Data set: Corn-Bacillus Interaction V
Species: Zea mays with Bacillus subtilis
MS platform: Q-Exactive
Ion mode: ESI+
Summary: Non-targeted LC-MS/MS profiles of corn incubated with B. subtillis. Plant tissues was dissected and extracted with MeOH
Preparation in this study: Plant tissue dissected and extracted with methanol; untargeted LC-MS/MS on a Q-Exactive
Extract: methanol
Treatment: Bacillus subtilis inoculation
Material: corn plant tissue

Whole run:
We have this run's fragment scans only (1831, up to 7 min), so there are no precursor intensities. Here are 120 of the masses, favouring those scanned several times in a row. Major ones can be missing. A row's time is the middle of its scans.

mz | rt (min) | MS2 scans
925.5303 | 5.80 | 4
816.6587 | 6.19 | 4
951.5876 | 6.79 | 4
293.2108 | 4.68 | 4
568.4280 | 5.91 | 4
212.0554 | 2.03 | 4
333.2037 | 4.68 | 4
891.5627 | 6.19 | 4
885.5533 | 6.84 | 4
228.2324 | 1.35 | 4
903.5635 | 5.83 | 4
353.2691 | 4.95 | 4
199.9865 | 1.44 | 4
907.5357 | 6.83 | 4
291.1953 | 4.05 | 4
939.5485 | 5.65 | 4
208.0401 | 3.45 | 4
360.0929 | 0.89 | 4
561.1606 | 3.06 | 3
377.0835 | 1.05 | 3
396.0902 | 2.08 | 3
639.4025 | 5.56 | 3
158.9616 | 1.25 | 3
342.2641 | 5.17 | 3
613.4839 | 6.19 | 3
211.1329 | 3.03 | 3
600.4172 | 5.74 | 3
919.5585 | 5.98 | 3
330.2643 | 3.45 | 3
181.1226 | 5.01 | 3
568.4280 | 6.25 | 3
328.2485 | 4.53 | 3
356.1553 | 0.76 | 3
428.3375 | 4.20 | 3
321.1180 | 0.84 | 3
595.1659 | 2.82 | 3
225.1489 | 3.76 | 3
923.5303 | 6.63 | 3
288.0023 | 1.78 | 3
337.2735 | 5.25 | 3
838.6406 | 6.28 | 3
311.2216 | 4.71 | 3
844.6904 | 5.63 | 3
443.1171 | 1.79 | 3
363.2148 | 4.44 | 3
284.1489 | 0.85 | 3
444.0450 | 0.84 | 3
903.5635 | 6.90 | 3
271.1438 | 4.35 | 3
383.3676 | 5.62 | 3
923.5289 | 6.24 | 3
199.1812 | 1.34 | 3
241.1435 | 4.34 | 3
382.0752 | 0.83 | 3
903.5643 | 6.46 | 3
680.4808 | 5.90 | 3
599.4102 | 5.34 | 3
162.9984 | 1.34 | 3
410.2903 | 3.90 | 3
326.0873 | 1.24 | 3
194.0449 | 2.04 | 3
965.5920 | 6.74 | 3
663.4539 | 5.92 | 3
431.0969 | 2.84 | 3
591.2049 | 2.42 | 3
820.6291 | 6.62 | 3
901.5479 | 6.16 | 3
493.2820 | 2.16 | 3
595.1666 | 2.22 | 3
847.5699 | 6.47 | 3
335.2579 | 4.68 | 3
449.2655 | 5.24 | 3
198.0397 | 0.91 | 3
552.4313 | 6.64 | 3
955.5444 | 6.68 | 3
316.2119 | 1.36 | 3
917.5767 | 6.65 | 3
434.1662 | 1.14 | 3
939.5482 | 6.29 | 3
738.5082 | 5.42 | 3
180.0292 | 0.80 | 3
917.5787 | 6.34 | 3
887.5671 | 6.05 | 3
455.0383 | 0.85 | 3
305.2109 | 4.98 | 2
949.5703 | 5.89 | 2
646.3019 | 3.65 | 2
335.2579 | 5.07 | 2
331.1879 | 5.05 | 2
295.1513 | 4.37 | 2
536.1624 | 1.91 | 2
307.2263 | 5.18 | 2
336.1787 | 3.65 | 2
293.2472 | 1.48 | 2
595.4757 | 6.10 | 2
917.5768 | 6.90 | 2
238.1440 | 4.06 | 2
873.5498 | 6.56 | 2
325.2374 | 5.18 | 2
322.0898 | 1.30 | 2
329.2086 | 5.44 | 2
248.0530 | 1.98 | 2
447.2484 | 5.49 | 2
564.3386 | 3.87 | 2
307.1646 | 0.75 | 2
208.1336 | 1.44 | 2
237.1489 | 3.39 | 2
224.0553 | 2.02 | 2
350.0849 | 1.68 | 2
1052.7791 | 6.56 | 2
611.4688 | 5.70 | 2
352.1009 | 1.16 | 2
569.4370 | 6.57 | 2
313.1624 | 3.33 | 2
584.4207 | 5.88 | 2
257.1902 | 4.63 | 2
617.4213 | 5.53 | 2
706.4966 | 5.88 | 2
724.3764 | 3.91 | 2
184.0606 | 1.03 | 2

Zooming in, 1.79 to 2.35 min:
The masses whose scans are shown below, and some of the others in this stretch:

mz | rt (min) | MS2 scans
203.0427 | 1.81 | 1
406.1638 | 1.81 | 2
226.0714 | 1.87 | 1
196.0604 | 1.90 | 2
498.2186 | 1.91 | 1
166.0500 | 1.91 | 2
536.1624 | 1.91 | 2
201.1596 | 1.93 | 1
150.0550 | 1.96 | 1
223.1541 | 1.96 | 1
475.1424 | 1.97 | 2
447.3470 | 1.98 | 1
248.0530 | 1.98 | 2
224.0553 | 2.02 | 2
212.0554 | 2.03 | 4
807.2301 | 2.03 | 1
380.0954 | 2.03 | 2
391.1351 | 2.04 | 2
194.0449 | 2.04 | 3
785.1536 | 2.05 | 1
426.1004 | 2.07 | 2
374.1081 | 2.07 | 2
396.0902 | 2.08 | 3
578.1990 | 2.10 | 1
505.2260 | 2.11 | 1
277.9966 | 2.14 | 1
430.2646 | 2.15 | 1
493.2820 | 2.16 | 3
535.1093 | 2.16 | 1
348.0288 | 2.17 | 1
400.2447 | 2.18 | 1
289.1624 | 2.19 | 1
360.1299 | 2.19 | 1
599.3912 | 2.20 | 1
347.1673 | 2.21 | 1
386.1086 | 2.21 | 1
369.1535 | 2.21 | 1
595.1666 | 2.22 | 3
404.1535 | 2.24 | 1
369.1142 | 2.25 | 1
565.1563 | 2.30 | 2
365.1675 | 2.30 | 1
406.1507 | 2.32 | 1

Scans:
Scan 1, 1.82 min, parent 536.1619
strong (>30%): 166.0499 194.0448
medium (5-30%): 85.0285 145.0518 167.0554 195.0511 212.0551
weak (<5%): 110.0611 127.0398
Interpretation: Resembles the [M+H]+ spectrum of DIMBOA + O-Hex (COc1ccc2c(c1)OC(OC1OC(CO)C(O)C(O)C1O)C(=O)N2O, m/z 374.1082); the precursor differs by +C6H10O5. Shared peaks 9, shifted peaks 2. So [M+H]+ of C21H29NO15. The scaffold is a hypothesis.
Peak assignments: 85.0285 C4H5O2+; 166.0499 C8H8NO3+; 194.0448 C9H8NO4+; 212.0551 C9H10NO5+

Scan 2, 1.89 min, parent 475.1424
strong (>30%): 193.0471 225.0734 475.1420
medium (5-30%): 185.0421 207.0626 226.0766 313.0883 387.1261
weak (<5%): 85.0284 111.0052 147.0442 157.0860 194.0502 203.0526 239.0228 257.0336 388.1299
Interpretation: Likely formula C18H28O13 ([M+Na]+, ion C18H28NaO13+). Estimated probability 0.97.
Peak assignments: 85.0284 C4H5O2+; 111.0052 C3H4NaO3+; 147.0442 C9H7O2+; 157.0860 C8H13O3+; 185.0421 C6H10NaO5+; 193.0471 C8H10NaO4+; 203.0526 C6H12NaO6+; 207.0626 C9H12NaO4+; 225.0734 C9H14NaO5+; 313.0883 C12H18NaO8+; 387.1261 C15H24NaO10+ loss of C3H4O3; 475.1420 C18H28NaO13+ precursor

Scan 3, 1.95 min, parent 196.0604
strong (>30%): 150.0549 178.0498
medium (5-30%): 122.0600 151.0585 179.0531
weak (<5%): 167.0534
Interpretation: Composition C9H10NO4+; not identified further. Estimated probability 1.00.
Peak assignments: 122.0600 C7H8NO+ loss of C2H2O3; 150.0549 C8H8NO2+ loss of CH2O2; 178.0498 C9H8NO3+ loss of H2O

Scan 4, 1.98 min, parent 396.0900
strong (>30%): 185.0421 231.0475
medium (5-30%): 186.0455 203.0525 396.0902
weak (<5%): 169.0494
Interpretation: [M+Na]+ of C15H19NO10; probably DIMBOA + O-Hex, COc1ccc2c(c1)OC(OC1OC(CO)C(O)C(O)C1O)C(=O)N2O or a near isomer. Estimated probability 0.86.
Peak assignments: 169.0494 C8H9O4+; 185.0421 C6H10NaO5+; 203.0525 C6H12NaO6+; 231.0475 C7H12NaO7+; 396.0902 C15H19NNaO10+ precursor

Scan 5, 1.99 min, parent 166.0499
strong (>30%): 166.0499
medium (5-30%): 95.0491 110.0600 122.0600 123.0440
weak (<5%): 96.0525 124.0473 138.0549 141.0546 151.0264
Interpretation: Formula C8H7NO3, ion [M+H]+. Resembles Coixol (COc1ccc2[nH]c(=O)oc2c1) but not peak for peak; possibly an isomer.
Peak assignments: 95.0491 C6H7O+ loss of C2HNO2; 110.0600 C6H8NO+ loss of C2O2; 122.0600 C7H8NO+ loss of CO2; 123.0440 C7H7O2+ loss of HNCO; 138.0549 C7H8NO2+ loss of CO; 151.0264 C7H5NO3+•; 166.0499 C8H8NO3+ precursor

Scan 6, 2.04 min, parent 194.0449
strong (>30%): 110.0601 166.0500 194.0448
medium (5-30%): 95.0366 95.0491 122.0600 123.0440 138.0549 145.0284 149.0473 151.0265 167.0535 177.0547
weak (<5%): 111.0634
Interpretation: Composition C9H8NO4+; not identified further. Possibly formed in the source. Estimated probability 1.00.
Peak assignments: 95.0491 C6H7O+ loss of C3HNO3; 110.0601 C6H8NO+ loss of C3O3; 122.0600 C7H8NO+ loss of C2O3; 123.0440 C7H7O2+ loss of C2HNO2; 138.0549 C7H8NO2+ loss of C2O2; 149.0473 C8H7NO2+•; 151.0265 C7H5NO3+•; 166.0500 C8H8NO3+ loss of CO; 194.0448 C9H8NO4+ precursor

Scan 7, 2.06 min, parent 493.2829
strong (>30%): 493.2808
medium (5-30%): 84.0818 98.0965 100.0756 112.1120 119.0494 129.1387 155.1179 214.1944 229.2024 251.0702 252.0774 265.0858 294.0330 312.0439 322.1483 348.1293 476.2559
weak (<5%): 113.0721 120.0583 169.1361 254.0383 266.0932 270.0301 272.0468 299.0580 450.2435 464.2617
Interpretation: Likely formula C28H36N4O4 ([M+H]+, ion C28H37N4O4+). Estimated probability 0.95.
Chance of each structure for C28H36N4O4 [M+H]+: O=C1C2c3cc(ccc3OC2c2ccc(O)cc2)C2CC(O)=NCCCN1CCCCNCCCN2 28%; O=C1CC2NCCCNCCCCN(CCCN1)C(=O)C=Cc1ccc(O)c(c1)Oc1ccc2cc1 17%; O=C1CC2NCCCCNCCCN(CCCN1)C(=O)C1c3cc2ccc3OC1c1ccc(O)cc1 5%; O=C1CC2NCCCNCCCCN(CCCN1)C(=O)C1c3c(cccc32)OC1c1ccc(O)cc1 4%; other 46%
Peak assignments: 84.0818 C5H10N+; 98.0965 C6H12N+; 100.0756 C5H10NO+; 112.1120 C7H14N+; 119.0494 C8H7O+; 129.1387 C7H17N2+; 155.1179 C8H15N2O+; 229.2024 C11H25N4O+; 251.0702 C16H11O3+; 252.0774 C14H10N3O2+; 265.0858 C17H13O3+; 266.0932 C15H12N3O2+; 476.2559 C28H34N3O4+ loss of NH3; 493.2808 C28H37N4O4+ precursor

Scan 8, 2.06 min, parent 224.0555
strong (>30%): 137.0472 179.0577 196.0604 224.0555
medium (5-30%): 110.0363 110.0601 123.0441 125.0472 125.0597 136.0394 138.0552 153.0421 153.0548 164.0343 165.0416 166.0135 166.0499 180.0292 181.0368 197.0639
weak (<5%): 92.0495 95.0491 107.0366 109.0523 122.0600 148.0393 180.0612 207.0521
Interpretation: Composition C10H10NO5+; not identified further. Estimated probability 1.00.
Peak assignments: 92.0495 C6H6N+; 95.0491 C6H7O+; 110.0363 C6H6O2+•; 110.0601 C6H8NO+; 122.0600 C7H8NO+; 123.0441 C7H7O2+; 125.0597 C7H9O2+ loss of C3HNO3; 136.0394 C7H6NO2+ loss of C3H4O3; 137.0472 C7H7NO2+•; 138.0552 C7H8NO2+ loss of C3H2O3; 148.0393 C8H6NO2+ loss of C2H4O3; 153.0421 C7H7NO3+•; 153.0548 C8H9O3+ loss of C2HNO2; 164.0343 C8H6NO3+ loss of C2H4O2; 166.0135 C7H4NO4+ loss of C3H6O; 166.0499 C8H8NO3+ loss of C2H2O2; 179.0577 C9H9NO3+•; 180.0292 C8H6NO4+ loss of C2H4O; 181.0368 C8H7NO4+•; 196.0604 C9H10NO4+ loss of CO; 224.0555 C10H10NO5+ precursor

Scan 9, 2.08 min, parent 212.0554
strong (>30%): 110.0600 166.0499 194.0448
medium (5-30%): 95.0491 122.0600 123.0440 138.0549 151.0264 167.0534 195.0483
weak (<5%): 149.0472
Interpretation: Composition C9H10NO5+; not identified further. Estimated probability 1.00.
Peak assignments: 95.0491 C6H7O+; 110.0600 C6H8NO+; 122.0600 C7H8NO+ loss of C2H2O4; 123.0440 C7H7O2+ loss of C2H3NO3; 138.0549 C7H8NO2+ loss of C2H2O3; 166.0499 C8H8NO3+ loss of CH2O2; 194.0448 C9H8NO4+ loss of H2O

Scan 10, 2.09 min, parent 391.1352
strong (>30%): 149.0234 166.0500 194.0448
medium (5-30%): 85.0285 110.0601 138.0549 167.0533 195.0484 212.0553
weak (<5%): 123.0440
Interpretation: Comes out with scan 4, and together they fit one molecule, C15H19NO10, as [M+Na]+ there and [M+NH4]+ here. [M+NH4]+ of C15H19NO10: DIMBOA + O-Hex, COc1ccc2c(c1)OC(OC1OC(CO)C(O)C(O)C1O)C(=O)N2O, or an isomer much like it. Estimated probability 0.90.
Peak assignments: 85.0285 C4H5O2+; 110.0601 C6H8NO+; 123.0440 C7H7O2+; 138.0549 C7H8NO2+; 149.0234 C8H5O3+; 166.0500 C8H8NO3+; 194.0448 C9H8NO4+; 212.0553 C9H10NO5+

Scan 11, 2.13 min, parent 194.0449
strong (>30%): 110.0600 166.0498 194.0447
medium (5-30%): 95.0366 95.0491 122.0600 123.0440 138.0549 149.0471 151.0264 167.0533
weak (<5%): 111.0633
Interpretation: Composition C9H8NO4+; not identified further. Estimated probability 1.00.
Peak assignments: 95.0491 C6H7O+ loss of C3HNO3; 110.0600 C6H8NO+ loss of C3O3; 122.0600 C7H8NO+ loss of C2O3; 123.0440 C7H7O2+ loss of C2HNO2; 138.0549 C7H8NO2+ loss of C2O2; 149.0471 C8H7NO2+•; 166.0498 C8H8NO3+ loss of CO; 194.0447 C9H8NO4+ precursor

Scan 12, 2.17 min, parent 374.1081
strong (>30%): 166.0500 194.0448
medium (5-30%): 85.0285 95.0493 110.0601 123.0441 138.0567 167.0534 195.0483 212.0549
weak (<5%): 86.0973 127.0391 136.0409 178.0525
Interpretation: Comes out with scan 4, and together they fit one molecule, C15H19NO10, as [M+Na]+ there and [M+H]+ here. Level 3: C15H19NO10 | [M+H]+ | DIMBOA + O-Hex or isomer | COc1ccc2c(c1)OC(OC1OC(CO)C(O)C(O)C1O)C(=O)N2O.
Peak assignments: 85.0285 C4H5O2+; 95.0493 C6H7O+; 110.0601 C6H8NO+; 166.0500 C8H8NO3+; 194.0448 C9H8NO4+; 212.0549 C9H10NO5+

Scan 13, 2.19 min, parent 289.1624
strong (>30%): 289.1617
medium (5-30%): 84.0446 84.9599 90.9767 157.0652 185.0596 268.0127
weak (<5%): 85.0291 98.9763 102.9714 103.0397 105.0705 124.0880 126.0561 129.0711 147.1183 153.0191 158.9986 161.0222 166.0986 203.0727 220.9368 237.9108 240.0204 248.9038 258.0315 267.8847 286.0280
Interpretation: Tentative composition C12H26NaO6+. This ion alone may not settle the call.

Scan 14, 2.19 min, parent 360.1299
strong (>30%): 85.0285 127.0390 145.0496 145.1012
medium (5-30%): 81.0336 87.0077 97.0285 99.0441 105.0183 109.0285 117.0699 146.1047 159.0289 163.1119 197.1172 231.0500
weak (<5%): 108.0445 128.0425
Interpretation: [M+NH4]+ of C15H18O9; a weak lead is O=C(O)CC(=O)OCC1OC(Oc2ccccc2)C(O)C(O)C1O or something close to it. Estimated probability 0.69.
Peak assignments: 81.0336 C5H5O+; 85.0285 C4H5O2+; 87.0077 C3H3O3+; 97.0285 C5H5O2+; 99.0441 C5H7O2+; 105.0183 C3H5O4+; 109.0285 C6H5O2+; 117.0699 C9H9+; 127.0390 C6H7O3+; 145.0496 C6H9O4+; 145.1012 C11H13+; 159.0289 C6H7O5+; 163.1119 C11H15O+; 197.1172 C11H17O3+; 231.0500 C9H11O7+

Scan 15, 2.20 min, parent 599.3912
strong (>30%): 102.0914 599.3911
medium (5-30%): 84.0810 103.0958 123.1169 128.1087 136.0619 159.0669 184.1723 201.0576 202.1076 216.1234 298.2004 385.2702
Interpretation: Low-mass fragments fit 159.0669 C8H7N4+, 136.0619 C5H6N5+, 123.1169 C9H15+, 102.0914 C5H12NO+, 84.0810 C5H10N+.

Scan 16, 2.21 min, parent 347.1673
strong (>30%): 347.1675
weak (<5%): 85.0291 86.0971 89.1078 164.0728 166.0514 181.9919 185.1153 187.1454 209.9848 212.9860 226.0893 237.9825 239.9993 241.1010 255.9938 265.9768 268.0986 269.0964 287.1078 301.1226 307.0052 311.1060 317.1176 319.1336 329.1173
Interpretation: Neutral losses: C6H10O5 to 185.1153. Low-mass fragments fit 89.1078 C4H13N2+, 86.0971 C5H12N+, 85.0291 C4H5O2+.

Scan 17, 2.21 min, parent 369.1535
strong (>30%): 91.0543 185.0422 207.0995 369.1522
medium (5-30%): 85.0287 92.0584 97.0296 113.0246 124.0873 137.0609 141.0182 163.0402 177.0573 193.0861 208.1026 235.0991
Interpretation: Likely formula C16H26O8 ([M+Na]+, ion C16H26NaO8+). Estimated probability 0.71.
Peak assignments: 85.0287 C4H5O2+; 91.0543 C7H7+; 141.0182 C6H5O4+; 185.0422 C6H10NaO5+; 193.0861 C11H13O3+; 207.0995 C10H16NaO3+; 369.1522 C16H26NaO8+ precursor

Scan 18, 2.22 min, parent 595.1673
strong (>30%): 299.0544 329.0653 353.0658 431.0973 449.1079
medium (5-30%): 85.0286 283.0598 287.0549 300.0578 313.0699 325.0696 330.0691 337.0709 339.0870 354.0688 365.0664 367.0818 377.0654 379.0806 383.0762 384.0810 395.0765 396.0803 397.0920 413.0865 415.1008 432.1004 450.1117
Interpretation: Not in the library, but it fragments like isovitexin 2''-O-rhamnoside (CC1OC(OC2C(c3c(O)cc4oc(-c5ccc(O)cc5)cc(=O)c4c3O)OC(CO)C(O)C2O)C(O)C(O)C1O) offset by +15.9949 = +O. 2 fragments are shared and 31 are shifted. Ion C27H31O15+, neutral C27H30O15. Likely change: an extra oxygen (hydroxylated or oxidized form).
Peak assignments: 85.0286 C4H5O2+; 283.0598 C16H11O5+; 287.0549 C15H11O6+; 299.0544 C16H11O6+; 313.0699 C17H13O6+; 325.0696 C18H13O6+; 329.0653 C17H13O7+; 337.0709 C19H13O6+; 339.0870 C19H15O6+; 353.0658 C19H13O7+; 367.0818 C20H15O7+; 383.0762 C20H15O8+; 397.0920 C21H17O8+; 413.0865 C21H17O9+; 415.1008 C21H19O9+; 431.0973 C21H19O10+; 449.1079 C21H21O11+

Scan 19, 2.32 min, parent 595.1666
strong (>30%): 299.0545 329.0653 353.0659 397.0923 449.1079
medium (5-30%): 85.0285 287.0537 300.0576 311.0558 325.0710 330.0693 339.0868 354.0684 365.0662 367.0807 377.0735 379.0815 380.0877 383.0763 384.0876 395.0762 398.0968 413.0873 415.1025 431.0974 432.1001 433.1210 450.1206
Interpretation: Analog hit: Neoeriocitrin | CC1OC(OC2C(Oc3cc(O)c4c(c3)OC(c3ccc(O)c(O)c3)CC4=O)OC(CO)C(O)C2O)C(O)C(O)C1O | [M+H-H2O]+ | delta +15.9949 | +O. (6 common, 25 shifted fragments) Ion formula C27H31O15+. Probably an extra oxygen (hydroxylated or oxidized form); the site is not known. The formula is firmer than the structure.
Peak assignments: 85.0285 C4H5O2+; 299.0545 C16H11O6+; 311.0558 C17H11O6+; 325.0710 C18H13O6+; 329.0653 C17H13O7+; 339.0868 C19H15O6+; 353.0659 C19H13O7+; 367.0807 C20H15O7+; 383.0763 C20H15O8+; 397.0923 C21H17O8+; 413.0873 C21H17O9+; 415.1025 C21H19O9+; 431.0974 C21H19O10+; 449.1079 C21H21O11+

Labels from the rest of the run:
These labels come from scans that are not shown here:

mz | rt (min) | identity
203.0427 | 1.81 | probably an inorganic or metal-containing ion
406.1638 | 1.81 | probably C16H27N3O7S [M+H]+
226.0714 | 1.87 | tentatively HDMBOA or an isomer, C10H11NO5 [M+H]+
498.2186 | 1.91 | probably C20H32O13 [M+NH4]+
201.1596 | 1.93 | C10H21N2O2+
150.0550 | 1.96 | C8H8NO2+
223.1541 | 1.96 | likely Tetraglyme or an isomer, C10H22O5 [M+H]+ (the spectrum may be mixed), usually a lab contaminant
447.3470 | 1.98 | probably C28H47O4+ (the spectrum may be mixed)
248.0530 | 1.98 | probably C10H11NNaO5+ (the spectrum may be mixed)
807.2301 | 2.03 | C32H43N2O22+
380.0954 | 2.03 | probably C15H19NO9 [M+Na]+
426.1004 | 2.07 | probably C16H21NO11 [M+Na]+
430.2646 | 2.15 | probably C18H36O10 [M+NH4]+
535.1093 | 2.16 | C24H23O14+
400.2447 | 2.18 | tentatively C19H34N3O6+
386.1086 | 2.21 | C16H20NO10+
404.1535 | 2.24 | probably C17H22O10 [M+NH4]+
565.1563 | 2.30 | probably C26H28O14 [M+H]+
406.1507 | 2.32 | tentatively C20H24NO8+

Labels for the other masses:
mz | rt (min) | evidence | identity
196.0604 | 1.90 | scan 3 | C9H10NO4+
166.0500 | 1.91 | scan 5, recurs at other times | tentatively Coixol or an isomer, C8H7NO3 [M+H]+ (perhaps background, or a peak's tail)
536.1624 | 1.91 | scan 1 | probably C21H29NO15 [M+H]+
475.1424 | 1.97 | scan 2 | probably C18H28O13 [M+Na]+
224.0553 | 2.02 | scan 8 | C10H10NO5+
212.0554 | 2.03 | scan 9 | C9H10NO5+
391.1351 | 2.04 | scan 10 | DIMBOA + O-Hex or an isomer, C15H19NO10 [M+NH4]+
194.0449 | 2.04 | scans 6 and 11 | C9H8NO4+
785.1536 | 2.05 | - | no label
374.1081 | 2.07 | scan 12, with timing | probably [M+H]+ of the molecule that gives 391.1351 (DIMBOA + O-Hex or an isomer)
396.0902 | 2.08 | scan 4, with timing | probably [M+Na]+ of the molecule that gives 391.1351 (DIMBOA + O-Hex or an isomer)
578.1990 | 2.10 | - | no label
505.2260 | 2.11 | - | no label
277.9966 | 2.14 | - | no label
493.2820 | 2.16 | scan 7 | probably C28H36N4O4 [M+H]+
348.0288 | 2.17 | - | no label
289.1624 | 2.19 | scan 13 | tentatively C12H26NaO6+
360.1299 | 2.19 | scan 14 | tentatively O=C(O)CC(=O)OCC1OC(Oc2ccccc2)C(O)C(O)C1O or an isomer, C15H18O9 [M+NH4]+
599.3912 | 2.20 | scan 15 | no label
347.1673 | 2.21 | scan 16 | no label
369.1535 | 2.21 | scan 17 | probably C16H26O8 [M+Na]+
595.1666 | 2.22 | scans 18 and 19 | C27H31O15+
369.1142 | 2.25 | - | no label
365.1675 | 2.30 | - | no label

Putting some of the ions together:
- At 2.04 min, 3 masses probably come from one molecule, DIMBOA + O-Hex or an isomer (C15H19NO10): 391.1351 [M+NH4]+, 374.1081 [M+H]+ and 396.0902 [M+Na]+.